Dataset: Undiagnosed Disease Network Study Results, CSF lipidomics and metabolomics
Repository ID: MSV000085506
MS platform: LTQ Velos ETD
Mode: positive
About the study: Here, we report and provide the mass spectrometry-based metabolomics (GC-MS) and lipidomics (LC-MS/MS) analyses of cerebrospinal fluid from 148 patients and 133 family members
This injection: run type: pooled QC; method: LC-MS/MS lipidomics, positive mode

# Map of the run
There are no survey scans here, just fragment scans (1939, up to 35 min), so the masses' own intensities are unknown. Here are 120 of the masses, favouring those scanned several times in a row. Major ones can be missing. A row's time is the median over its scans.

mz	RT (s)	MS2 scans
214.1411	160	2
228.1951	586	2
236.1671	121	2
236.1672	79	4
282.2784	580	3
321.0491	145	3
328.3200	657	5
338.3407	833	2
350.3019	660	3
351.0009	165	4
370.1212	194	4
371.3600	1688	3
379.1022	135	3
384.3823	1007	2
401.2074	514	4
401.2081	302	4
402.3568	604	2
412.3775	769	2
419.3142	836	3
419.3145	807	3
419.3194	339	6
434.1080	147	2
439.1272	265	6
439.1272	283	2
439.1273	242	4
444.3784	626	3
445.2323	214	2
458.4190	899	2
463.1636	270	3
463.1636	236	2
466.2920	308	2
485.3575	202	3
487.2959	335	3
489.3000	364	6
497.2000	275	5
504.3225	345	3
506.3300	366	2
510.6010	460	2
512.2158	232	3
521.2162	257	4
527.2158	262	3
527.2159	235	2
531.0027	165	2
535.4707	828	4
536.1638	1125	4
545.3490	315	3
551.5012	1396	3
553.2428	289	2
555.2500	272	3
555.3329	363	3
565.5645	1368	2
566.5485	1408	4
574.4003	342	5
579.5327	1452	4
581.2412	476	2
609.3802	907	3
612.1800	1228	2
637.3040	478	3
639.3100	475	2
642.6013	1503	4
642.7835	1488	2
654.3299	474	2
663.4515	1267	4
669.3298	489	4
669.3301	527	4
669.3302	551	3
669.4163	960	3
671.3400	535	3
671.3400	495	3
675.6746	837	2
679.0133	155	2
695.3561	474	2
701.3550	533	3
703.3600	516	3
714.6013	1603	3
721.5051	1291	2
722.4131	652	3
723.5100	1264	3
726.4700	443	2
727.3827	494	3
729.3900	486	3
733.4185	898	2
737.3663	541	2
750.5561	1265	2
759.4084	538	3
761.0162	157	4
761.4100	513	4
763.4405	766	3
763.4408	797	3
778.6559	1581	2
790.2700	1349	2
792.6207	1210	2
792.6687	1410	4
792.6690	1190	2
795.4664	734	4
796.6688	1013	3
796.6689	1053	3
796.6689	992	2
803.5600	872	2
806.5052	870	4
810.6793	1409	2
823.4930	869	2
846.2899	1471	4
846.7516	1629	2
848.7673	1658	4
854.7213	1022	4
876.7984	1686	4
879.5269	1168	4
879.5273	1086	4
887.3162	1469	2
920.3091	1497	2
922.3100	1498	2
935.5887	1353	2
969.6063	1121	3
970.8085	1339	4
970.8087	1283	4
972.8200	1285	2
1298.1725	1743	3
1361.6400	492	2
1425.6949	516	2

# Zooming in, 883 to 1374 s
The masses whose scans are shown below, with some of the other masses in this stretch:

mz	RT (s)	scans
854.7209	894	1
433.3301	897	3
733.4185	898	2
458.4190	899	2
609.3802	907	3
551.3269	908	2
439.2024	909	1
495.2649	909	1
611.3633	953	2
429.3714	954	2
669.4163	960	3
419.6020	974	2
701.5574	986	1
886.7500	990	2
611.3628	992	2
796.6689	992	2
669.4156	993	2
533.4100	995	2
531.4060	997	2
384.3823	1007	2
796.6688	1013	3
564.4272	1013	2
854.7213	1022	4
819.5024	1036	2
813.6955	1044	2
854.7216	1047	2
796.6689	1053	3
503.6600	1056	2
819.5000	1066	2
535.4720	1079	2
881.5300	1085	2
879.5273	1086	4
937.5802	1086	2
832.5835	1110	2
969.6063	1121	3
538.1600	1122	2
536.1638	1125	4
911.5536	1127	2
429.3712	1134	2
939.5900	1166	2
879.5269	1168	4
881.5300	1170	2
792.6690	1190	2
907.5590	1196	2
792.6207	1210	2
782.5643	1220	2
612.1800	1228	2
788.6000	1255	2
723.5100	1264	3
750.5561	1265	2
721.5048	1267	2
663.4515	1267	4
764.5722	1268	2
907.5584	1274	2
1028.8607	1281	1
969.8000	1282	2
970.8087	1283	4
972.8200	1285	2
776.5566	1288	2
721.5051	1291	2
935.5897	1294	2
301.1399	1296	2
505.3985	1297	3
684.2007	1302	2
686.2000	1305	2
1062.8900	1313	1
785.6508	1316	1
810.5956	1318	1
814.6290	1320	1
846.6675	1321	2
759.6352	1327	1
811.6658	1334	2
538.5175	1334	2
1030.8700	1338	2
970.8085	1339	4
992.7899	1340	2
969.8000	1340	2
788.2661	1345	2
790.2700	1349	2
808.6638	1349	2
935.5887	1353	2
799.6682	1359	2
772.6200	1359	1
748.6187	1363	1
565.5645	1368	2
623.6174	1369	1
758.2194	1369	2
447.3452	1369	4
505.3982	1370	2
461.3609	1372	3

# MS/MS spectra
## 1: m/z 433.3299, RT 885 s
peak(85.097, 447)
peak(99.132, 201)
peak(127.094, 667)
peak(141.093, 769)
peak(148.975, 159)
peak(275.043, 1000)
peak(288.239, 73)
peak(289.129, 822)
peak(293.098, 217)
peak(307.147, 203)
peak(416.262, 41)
The ion is C27H45O4+. A better scan would help confirm this. Much of the strong signal is not assigned to this ion.

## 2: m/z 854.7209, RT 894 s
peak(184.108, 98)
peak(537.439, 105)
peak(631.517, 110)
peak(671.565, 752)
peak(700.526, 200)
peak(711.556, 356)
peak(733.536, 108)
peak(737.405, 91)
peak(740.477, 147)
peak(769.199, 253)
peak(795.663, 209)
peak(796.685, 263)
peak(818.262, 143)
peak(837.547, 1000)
Ion formula probably C54H96NO6+.

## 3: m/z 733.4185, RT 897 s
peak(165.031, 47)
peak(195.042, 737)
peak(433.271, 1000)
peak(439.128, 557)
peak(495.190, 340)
Ranked ion formulas (unconfirmed): C37H67O10P2+ 0.28; C42H63NaO7P+ 0.10.

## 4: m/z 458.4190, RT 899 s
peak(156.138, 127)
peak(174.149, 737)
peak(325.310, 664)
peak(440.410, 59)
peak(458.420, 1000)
C27H56NO4+; most likely C27H55NO4 as [M+H]+. No structure assigned. (p = 0.94). Likely class: Fatty Acyls.
Structure candidates for C27H55NO4 [M+H]+, most likely first: 0.10 CCCCCCCCCCCCCCCCCC(=O)OC(C)CN(CC(C)O)CC(C)O (in silico); 0.90 other
Fragment ions: 156.138 C9H18NO+; 174.149 C9H20NO2+; 325.310 C21H41O2+; 440.410 C27H54NO3+; 458.420 C27H56NO4+ (precursor)

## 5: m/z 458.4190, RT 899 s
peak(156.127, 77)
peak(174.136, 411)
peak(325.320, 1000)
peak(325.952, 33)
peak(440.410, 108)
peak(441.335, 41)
Ion formula probably C27H56NO4+. A better scan would help confirm this.

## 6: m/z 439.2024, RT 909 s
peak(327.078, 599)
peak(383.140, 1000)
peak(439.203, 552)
C26H32O4P+; most likely C26H31O4P as [M+H]+. No structure assigned. (p = 0.78).
Fragment ions: 327.078 C18H16O4P+; 383.140 C22H24O4P+; 439.203 C26H32O4P+ (precursor)

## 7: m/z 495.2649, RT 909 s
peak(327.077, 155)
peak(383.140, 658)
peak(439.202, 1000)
[M+H]+ of C30H39O4P; best candidate, uncertain: tris(4-tert-butylphenyl) phosphate, CC(C)(C)c1ccc(OP(=O)(Oc2ccc(C(C)(C)C)cc2)Oc2ccc(C(C)(C)C)cc2)cc1. (p = 0.53). Likely class: Organic phosphoric acids and derivatives.
Structure candidates for C30H39O4P [M+H]+, most likely first: 0.53 tris(4-tert-butylphenyl) phosphate, CC(C)(C)c1ccc(OP(=O)(Oc2ccc(C(C)(C)C)cc2)Oc2ccc(C(C)(C)C)cc2)cc1; 0.09 Tris(tert-butylphenyl) phosphate, CC(C)(C)c1ccccc1OP(=O)(Oc1ccccc1C(C)(C)C)Oc1ccccc1C(C)(C)C; 0.06 tris[4-(2-methylpropyl)phenyl] phosphate, CC(C)Cc1ccc(OP(=O)(Oc2ccc(CC(C)C)cc2)Oc2ccc(CC(C)C)cc2)cc1; 0.32 other
Fragment ions: 327.077 C18H16O4P+; 383.140 C22H24O4P+; 439.202 C26H32O4P+

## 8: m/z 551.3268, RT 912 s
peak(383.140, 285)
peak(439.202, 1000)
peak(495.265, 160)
[M+H]+ of C34H47O4P; best candidate, uncertain: bis(2,4-ditert-butylphenyl) phenyl phosphate, CC(C)(C)c1ccc(OP(=O)(Oc2ccccc2)Oc2ccc(C(C)(C)C)cc2C(C)(C)C)c(C(C)(C)C)c1. (p = 0.55). Likely class: Organic phosphoric acids and derivatives.
Structure candidates for C34H47O4P [M+H]+, most likely first: 0.55 bis(2,4-ditert-butylphenyl) phenyl phosphate, CC(C)(C)c1ccc(OP(=O)(Oc2ccccc2)Oc2ccc(C(C)(C)C)cc2C(C)(C)C)c(C(C)(C)C)c1; 0.45 other
Fragment ions: 383.140 C22H24O4P+; 439.202 C26H32O4P+; 495.265 C30H40O4P+

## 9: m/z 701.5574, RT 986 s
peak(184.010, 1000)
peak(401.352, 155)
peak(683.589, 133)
Ion formula probably C39H78N2O6P+.

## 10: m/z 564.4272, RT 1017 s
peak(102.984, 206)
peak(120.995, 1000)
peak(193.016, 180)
The ion is C30H62NO6S+. (p = 0.92).
Fragment ions: 102.984 C3H3O2S+; 120.995 C3H5O3S+; 193.016 C6H9O5S+

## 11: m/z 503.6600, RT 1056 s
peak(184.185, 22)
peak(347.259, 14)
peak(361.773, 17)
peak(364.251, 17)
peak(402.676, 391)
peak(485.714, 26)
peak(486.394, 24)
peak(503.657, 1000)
Reads as inorganic or metal-containing ion. (p = 0.65)

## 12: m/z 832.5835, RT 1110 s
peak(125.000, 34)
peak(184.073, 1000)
C48H83NO8P+; most likely C48H82NO8P as [M+H]+. No structure assigned. (p = 0.99).
Fragment ions: 184.073 C5H15NO4P+

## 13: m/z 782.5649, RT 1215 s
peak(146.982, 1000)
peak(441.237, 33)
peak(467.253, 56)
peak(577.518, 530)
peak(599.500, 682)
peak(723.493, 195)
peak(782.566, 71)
[M+Na]+ of PC 34:1, C42H82NO8P. (p = 0.97).
Fragment ions: 146.982 C2H5NaO4P+; 467.253 C23H41NaO6P+; 577.518 C37H69O4+; 599.500 C37H68NaO4+; 723.493 C39H73NaO8P+; 782.566 C42H82NNaO8P+ (precursor)

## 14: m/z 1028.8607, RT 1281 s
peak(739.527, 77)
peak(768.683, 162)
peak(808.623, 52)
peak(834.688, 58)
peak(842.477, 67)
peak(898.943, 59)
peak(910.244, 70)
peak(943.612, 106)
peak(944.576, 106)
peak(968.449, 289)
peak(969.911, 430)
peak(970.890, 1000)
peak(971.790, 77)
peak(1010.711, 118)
Ion formula probably C67H114NO6+. Much of the strong signal is not assigned to this ion.

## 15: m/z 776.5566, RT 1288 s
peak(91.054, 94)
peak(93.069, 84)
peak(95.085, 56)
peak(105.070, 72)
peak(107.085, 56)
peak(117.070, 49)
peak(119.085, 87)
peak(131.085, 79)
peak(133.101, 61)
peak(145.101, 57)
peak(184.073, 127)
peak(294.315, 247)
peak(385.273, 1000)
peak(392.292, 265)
The ion is C45H79NO7P+. (p = 1.00).
Fragment ions: 91.054 C7H7+; 93.069 C7H9+; 95.085 C7H11+; 105.070 C8H9+; 107.085 C8H11+; 117.070 C9H9+; 119.085 C9H11+; 131.085 C10H11+; 133.101 C10H13+; 145.101 C11H13+; 184.073 C5H15NO4P+; 294.315 C20H40N+; 385.273 C25H37O3+; 392.292 C20H43NO4P+

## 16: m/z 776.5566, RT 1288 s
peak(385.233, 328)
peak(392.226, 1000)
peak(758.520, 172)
The ion is C45H79NO7P+. (p = 0.97) Likely class: Glycerophospholipids. A better scan would help confirm this.

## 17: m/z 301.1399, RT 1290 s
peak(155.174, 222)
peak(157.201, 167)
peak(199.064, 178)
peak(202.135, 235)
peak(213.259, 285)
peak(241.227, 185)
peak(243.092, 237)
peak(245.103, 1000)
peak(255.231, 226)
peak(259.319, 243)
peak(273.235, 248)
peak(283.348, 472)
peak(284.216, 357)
Ion formula probably C16H22NaO4+. A better scan would help confirm this.

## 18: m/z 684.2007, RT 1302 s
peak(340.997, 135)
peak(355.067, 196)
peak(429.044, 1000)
Reads as siloxane background ion. A better scan would help confirm this. (p = 0.93)

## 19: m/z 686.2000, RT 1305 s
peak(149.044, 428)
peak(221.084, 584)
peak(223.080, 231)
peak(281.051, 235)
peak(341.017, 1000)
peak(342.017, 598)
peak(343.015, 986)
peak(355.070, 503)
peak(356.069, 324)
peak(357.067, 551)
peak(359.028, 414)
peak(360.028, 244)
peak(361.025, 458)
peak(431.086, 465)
Fragments with one fitting formula: 149.044 C5H9O5+.

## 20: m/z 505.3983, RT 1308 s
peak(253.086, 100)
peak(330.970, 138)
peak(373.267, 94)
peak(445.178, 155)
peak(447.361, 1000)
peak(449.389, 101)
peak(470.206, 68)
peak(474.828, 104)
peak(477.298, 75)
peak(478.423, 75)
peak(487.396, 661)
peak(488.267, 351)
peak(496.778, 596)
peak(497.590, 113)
Ion formula probably C30H53N2O4+. A better scan would help confirm this.

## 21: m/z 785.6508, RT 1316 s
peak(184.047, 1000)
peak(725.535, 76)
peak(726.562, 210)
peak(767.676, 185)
The ion is C45H90N2O6P+. A better scan would help confirm this.

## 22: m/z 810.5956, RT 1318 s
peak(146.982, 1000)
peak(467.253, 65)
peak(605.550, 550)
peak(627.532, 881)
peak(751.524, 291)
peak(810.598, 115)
The ion is C44H86NNaO8P+. A better scan would help confirm this. (p = 0.91).
Fragment ions: 146.982 C2H5NaO4P+; 467.253 C23H41NaO6P+; 605.550 C39H73O4+; 751.524 C41H77NaO8P+; 810.598 C44H86NNaO8P+ (precursor)

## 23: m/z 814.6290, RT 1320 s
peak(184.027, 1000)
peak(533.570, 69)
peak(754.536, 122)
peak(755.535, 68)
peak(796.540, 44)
Ion formula probably C46H89NO8P+. A better scan would help confirm this.

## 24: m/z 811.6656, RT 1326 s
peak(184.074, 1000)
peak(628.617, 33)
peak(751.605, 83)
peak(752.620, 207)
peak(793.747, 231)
[M+H]+ of SM 42:3;O2, C47H91N2O6P (rule-based lipid annotation).
Fragment ions: 752.620 C44H85N2O5P+•

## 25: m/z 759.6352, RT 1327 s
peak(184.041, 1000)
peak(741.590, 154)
Ion formula probably C43H88N2O6P+. A better scan would help confirm this.

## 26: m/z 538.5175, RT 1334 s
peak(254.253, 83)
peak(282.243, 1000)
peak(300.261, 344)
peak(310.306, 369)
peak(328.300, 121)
The ion is C34H68NO3+. (p = 0.96).
Fragment ions: 282.243 C17H32NO2+

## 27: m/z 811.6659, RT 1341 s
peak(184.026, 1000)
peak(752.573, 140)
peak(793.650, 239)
Ion formula probably C47H92N2O6P+. A better scan would help confirm this.

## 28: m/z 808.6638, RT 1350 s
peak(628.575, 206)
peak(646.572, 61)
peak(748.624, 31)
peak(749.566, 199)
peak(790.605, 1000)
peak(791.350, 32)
The ion is C48H90NO8+. A better scan would help confirm this. Much of the strong signal is not assigned to this ion.

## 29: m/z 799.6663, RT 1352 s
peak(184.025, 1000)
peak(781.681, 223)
The ion is C46H92N2O6P+. A better scan would help confirm this.

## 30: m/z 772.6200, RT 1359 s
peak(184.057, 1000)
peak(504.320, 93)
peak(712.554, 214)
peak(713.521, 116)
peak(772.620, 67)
The ion is C44H87NO7P+. A better scan would help confirm this.

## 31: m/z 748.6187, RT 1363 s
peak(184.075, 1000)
Probably PC O-34:0, C42H86NO7P, as [M+H]+. (p = 0.84).
Fragment ions: 184.075 C12H10NO+

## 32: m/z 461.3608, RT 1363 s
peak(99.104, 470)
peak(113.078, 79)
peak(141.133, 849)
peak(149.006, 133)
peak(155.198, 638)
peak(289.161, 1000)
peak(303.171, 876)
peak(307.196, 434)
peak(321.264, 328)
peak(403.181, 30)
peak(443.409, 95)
The ion is C29H49O4+. A better scan would help confirm this. Much of the strong signal is not assigned to this ion.

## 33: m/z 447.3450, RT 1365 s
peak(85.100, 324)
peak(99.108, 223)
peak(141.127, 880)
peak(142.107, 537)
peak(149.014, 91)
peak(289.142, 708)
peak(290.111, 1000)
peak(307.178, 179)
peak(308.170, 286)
Ion formula probably C28H47O4+. Much of the strong signal is not assigned to this ion.

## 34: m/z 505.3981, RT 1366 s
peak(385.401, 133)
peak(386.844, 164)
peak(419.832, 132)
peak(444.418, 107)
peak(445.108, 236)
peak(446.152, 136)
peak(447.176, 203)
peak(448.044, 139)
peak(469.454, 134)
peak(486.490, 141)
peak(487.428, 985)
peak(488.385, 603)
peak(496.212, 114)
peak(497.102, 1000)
Ion formula probably C30H53N2O4+. A better scan would help confirm this. Much of the strong signal is not assigned to this ion.

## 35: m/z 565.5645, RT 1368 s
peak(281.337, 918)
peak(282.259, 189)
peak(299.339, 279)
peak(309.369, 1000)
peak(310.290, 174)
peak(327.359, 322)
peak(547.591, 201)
The ion is C36H73N2O2+. A better scan would help confirm this. Much of the strong signal is not assigned to this ion.

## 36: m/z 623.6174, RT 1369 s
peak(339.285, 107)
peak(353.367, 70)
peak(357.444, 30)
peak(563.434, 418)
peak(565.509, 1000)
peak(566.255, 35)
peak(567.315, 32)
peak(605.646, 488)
Reads as inorganic or metal-containing ion. A better scan would help confirm this. (p = 0.78)

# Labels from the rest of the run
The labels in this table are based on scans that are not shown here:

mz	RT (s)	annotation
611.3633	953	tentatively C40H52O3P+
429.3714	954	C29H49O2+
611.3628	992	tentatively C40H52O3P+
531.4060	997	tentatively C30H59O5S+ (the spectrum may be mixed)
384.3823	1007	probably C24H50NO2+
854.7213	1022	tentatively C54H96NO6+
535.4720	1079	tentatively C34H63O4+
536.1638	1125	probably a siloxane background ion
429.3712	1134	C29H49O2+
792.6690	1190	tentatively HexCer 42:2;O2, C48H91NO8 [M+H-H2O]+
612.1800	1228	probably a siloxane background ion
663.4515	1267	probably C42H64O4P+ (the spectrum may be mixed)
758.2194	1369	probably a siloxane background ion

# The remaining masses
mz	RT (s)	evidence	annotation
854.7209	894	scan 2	tentatively C54H96NO6+
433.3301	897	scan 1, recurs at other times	probably C27H45O4+ (the spectrum may be mixed) (perhaps background, or a peak's tail)
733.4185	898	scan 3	unknown
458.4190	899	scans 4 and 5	probably C27H55NO4 [M+H]+
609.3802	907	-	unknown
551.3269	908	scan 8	tentatively bis(2,4-ditert-butylphenyl) phenyl phosphate, C34H47O4P [M+H]+, usually a lab contaminant
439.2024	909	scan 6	probably C26H31O4P [M+H]+
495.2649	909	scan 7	tentatively tris(4-tert-butylphenyl) phosphate, C30H39O4P [M+H]+, usually a lab contaminant
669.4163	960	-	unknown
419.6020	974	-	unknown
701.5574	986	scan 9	tentatively C39H78N2O6P+
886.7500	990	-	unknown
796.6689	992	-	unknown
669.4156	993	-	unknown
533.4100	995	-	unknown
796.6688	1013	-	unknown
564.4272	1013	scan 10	C30H62NO6S+
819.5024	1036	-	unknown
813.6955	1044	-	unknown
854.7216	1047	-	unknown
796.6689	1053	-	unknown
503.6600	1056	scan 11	probably an inorganic or metal-containing ion
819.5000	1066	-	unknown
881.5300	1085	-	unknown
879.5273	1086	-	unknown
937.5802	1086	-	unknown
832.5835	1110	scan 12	probably C48H82NO8P [M+H]+
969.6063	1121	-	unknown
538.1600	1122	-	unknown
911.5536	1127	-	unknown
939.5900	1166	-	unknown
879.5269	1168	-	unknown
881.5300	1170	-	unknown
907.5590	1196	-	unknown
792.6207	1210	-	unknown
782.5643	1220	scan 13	PC 34:1, C42H82NO8P [M+Na]+
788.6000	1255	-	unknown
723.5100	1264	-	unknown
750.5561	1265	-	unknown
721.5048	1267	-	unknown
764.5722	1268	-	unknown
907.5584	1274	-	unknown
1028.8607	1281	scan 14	tentatively C67H114NO6+ (the spectrum may be mixed)
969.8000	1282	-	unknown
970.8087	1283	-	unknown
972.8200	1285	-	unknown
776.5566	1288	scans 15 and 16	C45H79NO7P+
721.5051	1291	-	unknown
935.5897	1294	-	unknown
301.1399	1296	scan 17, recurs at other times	tentatively C16H22NaO4+ (perhaps background, or a peak's tail)
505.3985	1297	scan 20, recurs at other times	tentatively C30H53N2O4+ (perhaps background, or a peak's tail)
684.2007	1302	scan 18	probably a siloxane background ion
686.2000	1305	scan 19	unknown
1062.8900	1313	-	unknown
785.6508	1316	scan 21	probably C45H90N2O6P+
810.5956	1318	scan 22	probably C44H86NNaO8P+
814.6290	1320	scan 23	tentatively C46H89NO8P+
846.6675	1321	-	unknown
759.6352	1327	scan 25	tentatively C43H88N2O6P+
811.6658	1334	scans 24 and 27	SM 42:3;O2, C47H91N2O6P [M+H]+
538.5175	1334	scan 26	C34H68NO3+
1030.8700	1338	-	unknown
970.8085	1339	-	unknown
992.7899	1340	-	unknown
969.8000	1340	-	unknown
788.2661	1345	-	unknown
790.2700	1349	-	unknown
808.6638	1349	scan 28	probably C48H90NO8+ (the spectrum may be mixed)
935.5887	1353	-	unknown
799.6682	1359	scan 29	probably C46H92N2O6P+
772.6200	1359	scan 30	probably C44H87NO7P+
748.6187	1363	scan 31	likely PC O-34:0, C42H86NO7P [M+H]+
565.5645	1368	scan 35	probably C36H73N2O2+ (the spectrum may be mixed)
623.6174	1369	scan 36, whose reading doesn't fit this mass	unknown
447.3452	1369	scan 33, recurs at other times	tentatively C28H47O4+ (the spectrum may be mixed) (perhaps background, or a peak's tail)
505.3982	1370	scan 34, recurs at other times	tentatively C30H53N2O4+ (the spectrum may be mixed) (perhaps background, or a peak's tail)
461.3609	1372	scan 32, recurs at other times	probably C29H49O4+ (the spectrum may be mixed) (perhaps background, or a peak's tail)